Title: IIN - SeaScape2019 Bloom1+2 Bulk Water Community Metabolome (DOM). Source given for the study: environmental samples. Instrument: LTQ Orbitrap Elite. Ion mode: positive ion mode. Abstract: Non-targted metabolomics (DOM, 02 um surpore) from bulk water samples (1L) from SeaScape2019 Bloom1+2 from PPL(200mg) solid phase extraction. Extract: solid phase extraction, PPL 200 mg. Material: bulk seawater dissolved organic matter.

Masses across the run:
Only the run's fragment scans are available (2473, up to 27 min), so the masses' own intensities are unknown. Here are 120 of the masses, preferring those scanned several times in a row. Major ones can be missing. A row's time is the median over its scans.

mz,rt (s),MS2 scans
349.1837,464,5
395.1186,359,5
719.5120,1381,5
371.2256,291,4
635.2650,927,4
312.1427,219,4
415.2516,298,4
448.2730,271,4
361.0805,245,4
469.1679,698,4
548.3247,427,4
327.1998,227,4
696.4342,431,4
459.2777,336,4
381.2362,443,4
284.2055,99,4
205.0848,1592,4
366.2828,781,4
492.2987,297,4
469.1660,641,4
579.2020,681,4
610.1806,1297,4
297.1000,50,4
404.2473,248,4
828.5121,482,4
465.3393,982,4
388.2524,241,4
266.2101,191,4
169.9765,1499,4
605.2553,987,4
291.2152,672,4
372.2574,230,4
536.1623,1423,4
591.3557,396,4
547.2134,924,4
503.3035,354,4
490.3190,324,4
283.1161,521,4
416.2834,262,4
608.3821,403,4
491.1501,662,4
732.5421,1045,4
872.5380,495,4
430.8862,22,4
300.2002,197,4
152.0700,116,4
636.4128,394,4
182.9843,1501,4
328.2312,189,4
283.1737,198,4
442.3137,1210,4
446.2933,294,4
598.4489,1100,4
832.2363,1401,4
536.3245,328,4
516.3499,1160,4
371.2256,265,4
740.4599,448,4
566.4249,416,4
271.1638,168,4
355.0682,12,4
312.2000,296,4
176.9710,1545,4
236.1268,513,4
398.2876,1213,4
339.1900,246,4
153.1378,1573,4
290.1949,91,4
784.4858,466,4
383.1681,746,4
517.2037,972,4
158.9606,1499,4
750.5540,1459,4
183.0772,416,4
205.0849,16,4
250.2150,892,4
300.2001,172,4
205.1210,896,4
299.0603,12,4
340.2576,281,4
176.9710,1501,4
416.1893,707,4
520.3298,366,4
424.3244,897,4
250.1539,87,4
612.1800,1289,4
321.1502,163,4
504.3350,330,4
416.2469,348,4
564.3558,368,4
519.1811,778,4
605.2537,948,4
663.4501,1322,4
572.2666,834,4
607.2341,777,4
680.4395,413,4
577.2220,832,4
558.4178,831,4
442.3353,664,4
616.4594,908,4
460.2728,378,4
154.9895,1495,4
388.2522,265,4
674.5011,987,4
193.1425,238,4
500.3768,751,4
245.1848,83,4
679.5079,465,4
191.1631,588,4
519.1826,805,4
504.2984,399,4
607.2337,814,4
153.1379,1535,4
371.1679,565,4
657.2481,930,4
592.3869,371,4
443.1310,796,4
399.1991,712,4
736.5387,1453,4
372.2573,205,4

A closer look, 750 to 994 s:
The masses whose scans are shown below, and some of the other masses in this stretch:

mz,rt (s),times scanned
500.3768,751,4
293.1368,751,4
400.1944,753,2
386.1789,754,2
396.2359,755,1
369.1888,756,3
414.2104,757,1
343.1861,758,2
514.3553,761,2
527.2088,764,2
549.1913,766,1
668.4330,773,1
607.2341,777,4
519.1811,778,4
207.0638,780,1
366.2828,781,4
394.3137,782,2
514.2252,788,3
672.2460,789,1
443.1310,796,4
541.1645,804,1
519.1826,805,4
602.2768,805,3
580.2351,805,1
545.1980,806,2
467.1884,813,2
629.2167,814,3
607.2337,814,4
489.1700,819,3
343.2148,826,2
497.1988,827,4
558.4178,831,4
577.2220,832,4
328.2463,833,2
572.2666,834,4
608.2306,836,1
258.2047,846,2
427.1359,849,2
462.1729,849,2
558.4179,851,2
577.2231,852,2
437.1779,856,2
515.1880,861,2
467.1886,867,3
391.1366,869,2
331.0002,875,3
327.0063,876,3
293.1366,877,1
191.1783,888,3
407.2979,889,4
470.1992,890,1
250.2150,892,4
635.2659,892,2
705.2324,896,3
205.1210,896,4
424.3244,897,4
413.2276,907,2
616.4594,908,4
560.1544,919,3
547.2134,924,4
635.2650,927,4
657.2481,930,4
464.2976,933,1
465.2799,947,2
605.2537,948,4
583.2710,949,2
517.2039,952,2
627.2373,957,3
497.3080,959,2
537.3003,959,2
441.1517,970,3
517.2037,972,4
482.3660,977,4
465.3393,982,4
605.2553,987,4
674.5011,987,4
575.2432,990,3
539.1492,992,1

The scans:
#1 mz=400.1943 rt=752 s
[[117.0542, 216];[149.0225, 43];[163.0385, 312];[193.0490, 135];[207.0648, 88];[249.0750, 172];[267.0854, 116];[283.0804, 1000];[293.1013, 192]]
Ion C19H30NO8+, likely [M+NH4]+ of C19H26O8; structure open.
Fragment ions:
m/z 117.0542 C5H9O3+
m/z 149.0225 C8H5O3+
m/z 163.0385 C9H7O3+
m/z 193.0490 C10H9O4+
m/z 207.0648 C11H11O4+
m/z 267.0854 C13H15O6+
m/z 283.0804 C13H15O7+

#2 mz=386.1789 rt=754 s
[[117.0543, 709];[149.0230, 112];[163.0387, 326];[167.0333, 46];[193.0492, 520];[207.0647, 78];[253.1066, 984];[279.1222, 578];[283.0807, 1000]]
Ion C18H28NO8+, likely [M+NH4]+ of C18H24O8; structure open. Likely class: Benzene and substituted derivatives.
Fragment ions:
m/z 117.0543 C5H9O3+
m/z 149.0230 C8H5O3+
m/z 163.0387 C9H7O3+
m/z 167.0333 C8H7O4+
m/z 193.0492 C10H9O4+
m/z 207.0647 C11H11O4+
m/z 253.1066 C13H17O5+
m/z 279.1222 C15H19O5+
m/z 283.0807 C13H15O7+

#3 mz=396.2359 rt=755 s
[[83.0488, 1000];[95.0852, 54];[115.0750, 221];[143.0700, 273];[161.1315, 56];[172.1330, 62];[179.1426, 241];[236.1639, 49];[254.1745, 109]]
Best ion formula, uncertain: C21H34NO6+.
Fragment ions:
m/z 83.0488 C5H7O+
m/z 95.0852 C7H11+
m/z 115.0750 C6H11O2+
m/z 143.0700 C7H11O3+
m/z 161.1315 C12H17+
m/z 172.1330 C9H18NO2+
m/z 179.1426 C12H19O+
m/z 236.1639 C14H22NO2+
m/z 254.1745 C14H24NO3+

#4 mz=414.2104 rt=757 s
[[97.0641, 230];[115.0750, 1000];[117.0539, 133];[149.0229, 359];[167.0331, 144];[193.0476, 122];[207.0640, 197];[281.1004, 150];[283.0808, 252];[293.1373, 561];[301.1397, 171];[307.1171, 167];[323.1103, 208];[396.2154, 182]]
Ranked ion formulas (unconfirmed): C20H32NO8+ 0.57. The first would be C20H28O8 as [M+NH4]+. Under C20H32NO8+: assigned product ions: 293.1373 C16H21O5+, 283.0808 C13H15O7+, 281.1004 C14H17O6+, 207.0640 C11H11O4+, 167.0331 C8H7O4+, 149.0229 C8H5O3+, 117.0539 C5H9O3+, 115.0750 C6H11O2+, 97.0641 C6H9O+.

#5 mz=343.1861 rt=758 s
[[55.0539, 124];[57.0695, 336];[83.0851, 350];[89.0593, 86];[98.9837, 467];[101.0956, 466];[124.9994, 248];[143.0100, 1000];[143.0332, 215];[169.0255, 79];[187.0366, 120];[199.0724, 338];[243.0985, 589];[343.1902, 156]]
Ion C14H32O7P+, likely [M+H]+ of C14H31O7P; structure open. Likely class: Organic phosphoric acids and derivatives.
Fragment ions:
m/z 55.0539 C4H7+
m/z 57.0695 C4H9+
m/z 83.0851 C6H11+
m/z 89.0593 C4H9O2+
m/z 98.9837 H4O4P+
m/z 101.0956 C6H13O+
m/z 124.9994 C2H6O4P+
m/z 143.0100 C2H8O5P+
m/z 143.0332 C6H7O4+
m/z 169.0255 C4H10O5P+
m/z 187.0366 C4H12O6P+
m/z 199.0724 C6H16O5P+
m/z 243.0985 C8H20O6P+
m/z 343.1902 precursor

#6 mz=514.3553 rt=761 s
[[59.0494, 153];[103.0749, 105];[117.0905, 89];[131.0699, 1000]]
Ion C24H52NO10+, likely [M+NH4]+ of C24H48O10; structure open.
Fragment ions:
m/z 59.0494 C3H7O+
m/z 103.0749 C5H11O2+
m/z 117.0905 C6H13O2+
m/z 131.0699 C6H11O3+
Possible structures for C24H48O10 [M+NH4]+ (probability):
0.16 CC(O)COC(C)COC(C)COC(C)COC(C)COC(C)COC(C)COC(C)C(=O)O (in silico)
0.08 CC(O)COC(C)COC(C)COC(C)C(=O)OC(C)COC(C)COC(C)COC(C)CO
0.04 CC(O)COC(C)COC(C)COC(C)COC(C)COC(C)COC(C)COCCC(=O)O
0.72 other

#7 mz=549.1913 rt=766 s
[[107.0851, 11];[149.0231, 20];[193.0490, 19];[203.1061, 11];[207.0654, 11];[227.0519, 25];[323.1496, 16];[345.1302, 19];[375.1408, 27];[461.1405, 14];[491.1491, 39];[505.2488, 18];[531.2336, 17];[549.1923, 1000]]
The ion is C25H34NaO12+.
Fragment ions:
m/z 107.0851 C8H11+
m/z 149.0231 C8H5O3+
m/z 193.0490 C10H9O4+
m/z 203.1061 C13H15O2+
m/z 207.0654 C11H11O4+
m/z 227.0519 C8H12NaO6+
m/z 345.1302 C17H22NaO6+
m/z 375.1408 C18H24NaO7+
m/z 461.1405 C21H26NaO10+ (C4H8O2 lost)
m/z 491.1491 C22H28NaO11+ (C3H6O lost)
m/z 549.1923 precursor

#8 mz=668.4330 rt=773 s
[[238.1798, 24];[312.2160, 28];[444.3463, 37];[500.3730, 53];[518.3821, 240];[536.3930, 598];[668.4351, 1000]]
Best ion formula, uncertain: C36H62NO10+. This spectrum alone may not be enough to confirm it.
Fragment ions:
m/z 238.1798 C14H24NO2+
m/z 312.2160 C17H30NO4+
m/z 444.3463 C28H46NO3+
m/z 500.3730 C31H50NO4+
m/z 518.3821 C31H52NO5+
m/z 536.3930 C31H54NO6+
m/z 668.4351 precursor

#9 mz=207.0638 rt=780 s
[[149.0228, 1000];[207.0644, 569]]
The ion is C11H11O4+. Likely class: Benzene and substituted derivatives.
Fragment ions:
m/z 149.0228 C8H5O3+ (C3H6O lost)
m/z 207.0644 precursor

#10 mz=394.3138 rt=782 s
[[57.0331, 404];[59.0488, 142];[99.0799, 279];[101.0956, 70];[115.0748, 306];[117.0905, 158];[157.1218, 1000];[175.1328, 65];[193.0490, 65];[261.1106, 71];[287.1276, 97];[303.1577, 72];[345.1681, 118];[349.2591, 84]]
Ion C20H44NO6+, likely [M+NH4]+ of C20H40O6; structure open. Likely class: Organooxygen compounds.
Fragment ions:
m/z 57.0331 C3H5O+
m/z 59.0488 C3H7O+
m/z 99.0799 C6H11O+
m/z 101.0956 C6H13O+
m/z 115.0748 C6H11O2+
m/z 117.0905 C6H13O2+
m/z 157.1218 C9H17O2+
m/z 175.1328 C9H19O3+
Possible structures for C20H40O6 [M+NH4]+ (probability):
0.08 C=CCOCC(C)OCC(C)OCC(C)OCC(C)OCC(C)OCC (in silico)
0.04 C=CCOC(C)COC(C)COC(C)COC(C)COC(C)COCC (in silico)
0.88 other

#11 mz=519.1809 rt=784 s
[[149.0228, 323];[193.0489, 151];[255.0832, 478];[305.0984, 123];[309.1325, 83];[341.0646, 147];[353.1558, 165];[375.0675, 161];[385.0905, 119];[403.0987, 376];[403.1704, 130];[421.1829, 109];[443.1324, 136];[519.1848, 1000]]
Ion C24H32NaO11+, likely [M+Na]+ of C24H32O11; structure open. Likely class: Carboxylic acids and derivatives.
Fragment ions:
m/z 149.0228 C8H5O3+
m/z 193.0489 C10H9O4+
m/z 255.0832 C10H16NaO6+
m/z 305.0984 C14H18NaO6+
m/z 309.1325 C16H21O6+
m/z 353.1558 C16H26NaO7+
m/z 375.0675 C16H16NaO9+
m/z 403.0987 C18H20NaO9+
m/z 403.1704 C20H28NaO7+
m/z 519.1848 precursor

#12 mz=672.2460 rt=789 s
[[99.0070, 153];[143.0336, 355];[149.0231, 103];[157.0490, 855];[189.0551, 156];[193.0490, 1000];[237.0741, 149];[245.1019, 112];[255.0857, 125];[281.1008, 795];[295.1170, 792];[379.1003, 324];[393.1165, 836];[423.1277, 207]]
Ion C30H42NO16+, likely [M+NH4]+ of C30H38O16; structure open.
Fragment ions:
m/z 99.0070 C4H3O3+
m/z 143.0336 C6H7O4+
m/z 149.0231 C8H5O3+
m/z 157.0490 C7H9O4+
m/z 193.0490 C10H9O4+
m/z 237.0741 C12H13O5+
m/z 245.1019 C11H17O6+
m/z 255.0857 C12H15O6+
m/z 281.1008 C14H17O6+
m/z 295.1170 C15H19O6+
m/z 379.1003 C18H19O9+
m/z 393.1165 C19H21O9+
m/z 423.1277 C20H23O10+

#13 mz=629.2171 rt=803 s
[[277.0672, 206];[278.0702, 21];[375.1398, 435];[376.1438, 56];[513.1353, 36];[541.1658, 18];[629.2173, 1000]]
Ion C30H38NaO13+, likely [M+Na]+ of C30H38O13; structure open.
Fragment ions:
m/z 277.0672 C12H14NaO6+
m/z 375.1398 C18H24NaO7+
m/z 513.1353 C24H26NaO11+
m/z 541.1658 C26H30NaO11+ (C4H8O2 lost)
m/z 629.2173 precursor

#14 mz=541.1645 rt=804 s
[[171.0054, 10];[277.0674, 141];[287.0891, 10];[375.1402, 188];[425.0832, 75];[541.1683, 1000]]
Ion C26H30NaO11+, likely [M+Na]+ of C26H30O11; structure open.
Fragment ions:
m/z 277.0674 C12H14NaO6+
m/z 375.1402 C18H24NaO7+
m/z 425.0832 C20H18NaO9+
m/z 541.1683 precursor

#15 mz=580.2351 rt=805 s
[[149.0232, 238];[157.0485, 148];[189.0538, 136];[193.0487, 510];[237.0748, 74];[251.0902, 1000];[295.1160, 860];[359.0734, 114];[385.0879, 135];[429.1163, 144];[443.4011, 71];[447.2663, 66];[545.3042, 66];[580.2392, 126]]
Ion C28H38NO12+, likely [M+NH4]+ of C28H34O12; structure open.
Fragment ions:
m/z 149.0232 C8H5O3+
m/z 157.0485 C7H9O4+
m/z 189.0538 C11H9O3+
m/z 193.0487 C10H9O4+
m/z 237.0748 C12H13O5+
m/z 251.0902 C13H15O5+
m/z 295.1160 C15H19O6+
m/z 580.2392 precursor

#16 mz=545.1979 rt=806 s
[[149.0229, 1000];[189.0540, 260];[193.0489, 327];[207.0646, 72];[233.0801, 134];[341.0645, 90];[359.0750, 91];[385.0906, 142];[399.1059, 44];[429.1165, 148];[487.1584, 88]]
Appears at about the same time as scan 15, and together they fit one molecule, C28H34O12, as [M+NH4]+ there and [M+H-H2O]+ here. That would make the ion C28H33O11+.
Fragment ions:
m/z 149.0229 C8H5O3+
m/z 189.0540 C11H9O3+
m/z 193.0489 C10H9O4+
m/z 207.0646 C11H11O4+
m/z 233.0801 C13H13O4+
m/z 341.0645 C18H13O7+
m/z 359.0750 C18H15O8+
m/z 385.0906 C20H17O8+
m/z 399.1059 C21H19O8+
m/z 429.1165 C22H21O9+
m/z 487.1584 C25H27O10+ (C3H6O lost)

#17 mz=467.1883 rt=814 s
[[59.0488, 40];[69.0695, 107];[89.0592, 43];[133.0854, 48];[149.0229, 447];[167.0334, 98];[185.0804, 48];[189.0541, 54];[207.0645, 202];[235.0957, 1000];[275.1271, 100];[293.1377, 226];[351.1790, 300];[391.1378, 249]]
The ion is C23H31O10+.
Fragment ions:
m/z 59.0488 C3H7O+
m/z 69.0695 C5H9+
m/z 89.0592 C4H9O2+
m/z 133.0854 C6H13O3+
m/z 149.0229 C8H5O3+
m/z 167.0334 C8H7O4+
m/z 185.0804 C9H13O4+
m/z 189.0541 C11H9O3+
m/z 207.0645 C11H11O4+
m/z 235.0957 C13H15O4+
m/z 275.1271 C16H19O4+
m/z 293.1377 C16H21O5+
m/z 351.1790 C19H27O6+
m/z 391.1378 C20H23O8+ (C3H8O2 lost)

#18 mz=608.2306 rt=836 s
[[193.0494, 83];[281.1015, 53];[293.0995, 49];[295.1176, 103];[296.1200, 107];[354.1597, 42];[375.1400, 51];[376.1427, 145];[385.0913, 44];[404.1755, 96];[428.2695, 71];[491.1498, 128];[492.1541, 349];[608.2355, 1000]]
No annotation.

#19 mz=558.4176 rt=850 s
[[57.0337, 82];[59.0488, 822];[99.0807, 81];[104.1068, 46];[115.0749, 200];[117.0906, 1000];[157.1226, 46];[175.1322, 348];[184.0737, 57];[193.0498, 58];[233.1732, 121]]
Likely PPG (9), CC(O)COC(C)COC(C)COC(C)COC(C)COC(C)COC(C)COC(C)COC(C)CO (C27H56O10, [M+NH4]+). Likely class: Organooxygen compounds.
Fragment ions:
m/z 57.0337 C3H5O+
m/z 59.0488 C3H7O+
m/z 99.0807 C6H11O+
m/z 115.0749 C6H11O2+
m/z 117.0906 C6H13O2+
m/z 157.1226 C9H17O2+
m/z 175.1322 C9H19O3+
m/z 193.0498 C10H9O4+
m/z 233.1732 C12H25O4+
Possible structures for C27H56O10 [M+NH4]+ (probability):
0.83 PPG (9), CC(O)COC(C)COC(C)COC(C)COC(C)COC(C)COC(C)COC(C)COC(C)CO
0.17 other

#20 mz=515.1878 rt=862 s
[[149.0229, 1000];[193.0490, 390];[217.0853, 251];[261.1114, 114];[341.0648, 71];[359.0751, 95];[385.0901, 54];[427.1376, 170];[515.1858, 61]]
Best ion formula, uncertain: C27H31O10+.
Fragment ions:
m/z 149.0229 C8H5O3+
m/z 193.0490 C10H9O4+
m/z 217.0853 C13H13O3+
m/z 261.1114 C15H17O4+
m/z 341.0648 C18H13O7+
m/z 359.0751 C18H15O8+
m/z 385.0901 C20H17O8+
m/z 427.1376 C23H23O8+ (C4H8O2 lost)
m/z 515.1858 precursor

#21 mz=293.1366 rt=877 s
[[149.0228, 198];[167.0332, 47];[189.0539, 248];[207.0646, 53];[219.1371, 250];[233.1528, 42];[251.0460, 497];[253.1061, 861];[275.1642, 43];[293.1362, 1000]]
Best ion formula, uncertain: C16H21O5+.
Fragment ions:
m/z 149.0228 C8H5O3+
m/z 167.0332 C8H7O4+
m/z 189.0539 C11H9O3+
m/z 207.0646 C11H11O4+ (C5H10O lost)
m/z 219.1371 C14H19O2+ (C2H2O3 lost)
m/z 253.1061 C13H17O5+ (C3H4 lost)
m/z 293.1362 precursor

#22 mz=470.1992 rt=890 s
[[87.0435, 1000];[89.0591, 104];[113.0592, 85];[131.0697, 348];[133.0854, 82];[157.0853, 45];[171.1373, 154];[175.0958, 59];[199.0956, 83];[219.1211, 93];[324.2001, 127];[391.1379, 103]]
Ion C22H32NO10+, likely [M+NH4]+ of C22H28O10; structure open.
Fragment ions:
m/z 87.0435 C4H7O2+
m/z 89.0591 C4H9O2+
m/z 113.0592 C6H9O2+
m/z 131.0697 C6H11O3+
m/z 133.0854 C6H13O3+
m/z 157.0853 C8H13O3+
m/z 171.1373 C10H19O2+
m/z 175.0958 C8H15O4+
m/z 199.0956 C10H15O4+
m/z 219.1211 C10H19O5+
m/z 391.1379 C20H23O8+

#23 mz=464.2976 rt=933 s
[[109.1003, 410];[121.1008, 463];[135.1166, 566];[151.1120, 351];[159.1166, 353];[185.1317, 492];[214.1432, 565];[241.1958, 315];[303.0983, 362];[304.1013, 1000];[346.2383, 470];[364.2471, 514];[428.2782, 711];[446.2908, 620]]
The ion is C26H42NO6+.
Fragment ions:
m/z 109.1003 C8H13+
m/z 121.1008 C9H13+
m/z 135.1166 C10H15+
m/z 151.1120 C10H15O+
m/z 159.1166 C12H15+
m/z 185.1317 C14H17+
m/z 214.1432 C11H20NO3+
m/z 364.2471 C21H34NO4+
m/z 428.2782 C26H38NO4+ (2 H2O lost)

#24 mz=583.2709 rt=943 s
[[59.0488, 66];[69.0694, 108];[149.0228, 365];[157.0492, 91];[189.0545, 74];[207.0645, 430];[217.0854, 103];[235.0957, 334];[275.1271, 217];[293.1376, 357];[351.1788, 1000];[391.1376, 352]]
Ion C29H43O12+, likely [M+H]+ of C29H42O12; structure open. This ion alone may not settle the call.
Fragment ions:
m/z 59.0488 C3H7O+
m/z 69.0694 C5H9+
m/z 149.0228 C8H5O3+
m/z 157.0492 C7H9O4+
m/z 189.0545 C11H9O3+
m/z 207.0645 C11H11O4+
m/z 217.0854 C13H13O3+
m/z 235.0957 C13H15O4+
m/z 275.1271 C16H19O4+
m/z 293.1376 C16H21O5+
m/z 351.1788 C19H27O6+
m/z 391.1376 C20H23O8+

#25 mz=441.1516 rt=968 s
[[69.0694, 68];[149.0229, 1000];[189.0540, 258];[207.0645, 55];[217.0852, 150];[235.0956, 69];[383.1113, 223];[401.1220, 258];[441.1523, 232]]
[M+H]+ of C24H24O8; a weak lead is pharacine, O=C1OCCCCOC(=O)c2ccc(cc2)C(=O)OCCCCOC(=O)c2ccc1cc2 or something close to it. Likely class: Benzene and substituted derivatives.
Fragment ions:
m/z 69.0694 C5H9+
m/z 149.0229 C8H5O3+
m/z 189.0540 C11H9O3+
m/z 207.0645 C11H11O4+
m/z 217.0852 C13H13O3+
m/z 235.0956 C13H15O4+
m/z 383.1113 C21H19O7+ (C3H6O lost)
m/z 401.1220 C21H21O8+ (C3H4 lost)
m/z 441.1523 precursor

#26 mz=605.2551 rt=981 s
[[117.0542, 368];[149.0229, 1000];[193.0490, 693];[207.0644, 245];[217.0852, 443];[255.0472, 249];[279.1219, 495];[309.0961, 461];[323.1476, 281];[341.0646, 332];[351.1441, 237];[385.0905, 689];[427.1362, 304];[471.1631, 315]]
Ion C31H41O12+, likely [M+H]+ of C31H40O12; structure open.
Fragment ions:
m/z 117.0542 C5H9O3+
m/z 149.0229 C8H5O3+
m/z 193.0490 C10H9O4+
m/z 207.0644 C11H11O4+
m/z 217.0852 C13H13O3+
m/z 279.1219 C15H19O5+
m/z 309.0961 C15H17O7+
m/z 323.1476 C17H23O6+
m/z 341.0646 C18H13O7+
m/z 385.0905 C20H17O8+
m/z 427.1362 C23H23O8+
m/z 471.1631 C25H27O9+

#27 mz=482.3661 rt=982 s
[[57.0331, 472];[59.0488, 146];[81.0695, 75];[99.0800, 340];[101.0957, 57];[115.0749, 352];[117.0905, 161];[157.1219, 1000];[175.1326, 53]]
Ion C24H52NO8+, likely [M+NH4]+ of C24H48O8; structure open. Likely class: Organooxygen compounds.
Fragment ions:
m/z 57.0331 C3H5O+
m/z 59.0488 C3H7O+
m/z 81.0695 C6H9+
m/z 99.0800 C6H11O+
m/z 101.0957 C6H13O+
m/z 115.0749 C6H11O2+
m/z 117.0905 C6H13O2+
m/z 157.1219 C9H17O2+
m/z 175.1326 C9H19O3+
Possible structures for C24H48O8 [M+NH4]+ (probability):
0.22 C=CCOCC(C)OCC(C)OCC(C)OCC(C)OCC(C)OCC(C)OCC(C)O (in silico)
0.78 other

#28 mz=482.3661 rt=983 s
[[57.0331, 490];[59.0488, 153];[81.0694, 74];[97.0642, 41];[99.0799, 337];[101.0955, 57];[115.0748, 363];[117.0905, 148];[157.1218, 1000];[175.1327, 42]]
Ion C24H52NO8+, likely [M+NH4]+ of C24H48O8; structure open. Likely class: Organooxygen compounds.
Fragment ions:
m/z 57.0331 C3H5O+
m/z 59.0488 C3H7O+
m/z 81.0694 C6H9+
m/z 97.0642 C6H9O+
m/z 99.0799 C6H11O+
m/z 101.0955 C6H13O+
m/z 115.0748 C6H11O2+
m/z 117.0905 C6H13O2+
m/z 157.1218 C9H17O2+
m/z 175.1327 C9H19O3+
Possible structures for C24H48O8 [M+NH4]+ (probability):
0.22 C=CCOCC(C)OCC(C)OCC(C)OCC(C)OCC(C)OCC(C)OCC(C)O (in silico)
0.78 other

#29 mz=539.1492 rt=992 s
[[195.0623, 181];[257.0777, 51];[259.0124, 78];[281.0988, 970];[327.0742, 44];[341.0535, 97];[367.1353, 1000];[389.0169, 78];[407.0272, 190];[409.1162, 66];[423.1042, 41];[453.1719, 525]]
The ion is C26H28NaO11+. This ion alone may not settle the call.

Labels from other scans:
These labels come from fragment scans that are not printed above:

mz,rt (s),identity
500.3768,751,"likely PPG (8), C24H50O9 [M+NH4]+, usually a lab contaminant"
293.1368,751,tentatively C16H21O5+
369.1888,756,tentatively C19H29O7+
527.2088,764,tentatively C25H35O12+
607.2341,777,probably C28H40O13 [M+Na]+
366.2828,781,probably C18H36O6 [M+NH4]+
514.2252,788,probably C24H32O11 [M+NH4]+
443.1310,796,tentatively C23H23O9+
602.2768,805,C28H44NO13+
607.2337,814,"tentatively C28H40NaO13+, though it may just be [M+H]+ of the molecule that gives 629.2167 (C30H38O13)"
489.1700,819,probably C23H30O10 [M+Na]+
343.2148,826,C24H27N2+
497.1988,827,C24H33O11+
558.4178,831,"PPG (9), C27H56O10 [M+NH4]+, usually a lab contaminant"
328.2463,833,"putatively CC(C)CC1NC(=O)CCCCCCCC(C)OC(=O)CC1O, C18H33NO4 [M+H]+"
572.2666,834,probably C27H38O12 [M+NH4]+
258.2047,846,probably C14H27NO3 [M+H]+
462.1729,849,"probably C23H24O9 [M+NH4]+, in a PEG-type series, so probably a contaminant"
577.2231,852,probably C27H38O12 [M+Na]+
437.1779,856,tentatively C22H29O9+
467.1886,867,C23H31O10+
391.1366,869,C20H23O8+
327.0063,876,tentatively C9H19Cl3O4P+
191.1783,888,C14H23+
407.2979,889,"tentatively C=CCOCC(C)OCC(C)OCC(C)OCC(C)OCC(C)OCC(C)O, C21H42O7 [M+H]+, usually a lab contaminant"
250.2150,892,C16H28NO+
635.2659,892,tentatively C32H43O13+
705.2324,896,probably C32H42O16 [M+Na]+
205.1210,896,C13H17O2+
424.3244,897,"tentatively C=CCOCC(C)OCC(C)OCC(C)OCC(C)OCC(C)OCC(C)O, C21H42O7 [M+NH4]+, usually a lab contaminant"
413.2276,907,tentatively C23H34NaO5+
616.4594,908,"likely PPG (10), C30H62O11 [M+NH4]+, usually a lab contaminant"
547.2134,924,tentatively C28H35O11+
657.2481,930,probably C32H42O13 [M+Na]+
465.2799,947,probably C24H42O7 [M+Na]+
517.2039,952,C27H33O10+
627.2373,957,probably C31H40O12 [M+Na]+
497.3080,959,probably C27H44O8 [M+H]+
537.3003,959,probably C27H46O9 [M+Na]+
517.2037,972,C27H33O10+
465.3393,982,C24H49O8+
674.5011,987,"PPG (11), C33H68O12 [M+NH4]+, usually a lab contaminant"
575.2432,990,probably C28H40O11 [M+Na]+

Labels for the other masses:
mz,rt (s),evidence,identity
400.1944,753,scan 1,probably C19H26O8 [M+NH4]+
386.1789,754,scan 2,probably C18H24O8 [M+NH4]+
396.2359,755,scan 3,tentatively C21H34NO6+
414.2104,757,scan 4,unlabelled
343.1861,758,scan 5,probably C14H31O7P [M+H]+
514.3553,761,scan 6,probably C24H48O10 [M+NH4]+
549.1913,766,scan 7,C25H34NaO12+
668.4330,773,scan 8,tentatively C36H62NO10+
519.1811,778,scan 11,probably C24H32O11 [M+Na]+
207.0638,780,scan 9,C11H11O4+
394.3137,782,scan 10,probably C20H40O6 [M+NH4]+
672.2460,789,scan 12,probably C30H38O16 [M+NH4]+
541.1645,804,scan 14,probably C26H30O11 [M+Na]+
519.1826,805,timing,probably [M+H]+ of the molecule that gives 541.1645 (C26H30O11)
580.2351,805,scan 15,probably C28H34O12 [M+NH4]+
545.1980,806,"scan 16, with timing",probably [M+H-H2O]+ of the molecule that gives 580.2351 (C28H34O12)
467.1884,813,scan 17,C23H31O10+
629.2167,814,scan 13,probably C30H38O13 [M+Na]+
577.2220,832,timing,probably [M+Na]+ of the molecule that gives 572.2666 (C27H38O12)
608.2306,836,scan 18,unlabelled
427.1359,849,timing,"probably [M+H-H2O]+ of the molecule that gives 462.1729 (C23H24O9), in a PEG-type series, so probably a contaminant"
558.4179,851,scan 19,"likely PPG (9), C27H56O10 [M+NH4]+, usually a lab contaminant"
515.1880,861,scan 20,tentatively C27H31O10+
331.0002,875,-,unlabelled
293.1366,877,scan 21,tentatively C16H21O5+
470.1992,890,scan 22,probably C22H28O10 [M+NH4]+
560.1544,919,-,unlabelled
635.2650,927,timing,probably [M+H]+ of the molecule that gives 657.2481 (C32H42O13)
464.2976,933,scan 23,C26H42NO6+
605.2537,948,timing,probably [M+Na]+ of the molecule that gives 583.2710 (C29H42O12)
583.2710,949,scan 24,probably C29H42O12 [M+H]+
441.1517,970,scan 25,"tentatively pharacine or an isomer, C24H24O8 [M+H]+, usually a lab contaminant"
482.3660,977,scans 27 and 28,probably C24H48O8 [M+NH4]+
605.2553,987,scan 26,probably C31H40O12 [M+H]+
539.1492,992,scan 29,probably C26H28NaO11+

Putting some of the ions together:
- At 804 s, 2 masses probably come from one molecule, C26H30O11: 541.1645 [M+Na]+ and 519.1826 [M+H]+.
- At 805 s, 2 masses probably come from one molecule, C28H34O12: 580.2351 [M+NH4]+ and 545.1980 [M+H-H2O]+.
- At 834 s, 2 masses probably come from one molecule, C27H38O12: 572.2666 [M+NH4]+ and 577.2220 [M+Na]+.
- At 849 s, 2 masses probably come from one molecule, C23H24O9, in a PEG-type series, so probably a contaminant: 462.1729 [M+NH4]+ and 427.1359 [M+H-H2O]+.
- At 930 s, 2 masses probably come from one molecule, C32H42O13: 657.2481 [M+Na]+ and 635.2650 [M+H]+.
- At 949 s, 2 masses probably come from one molecule, C29H42O12: 583.2710 [M+H]+ and 605.2537 [M+Na]+.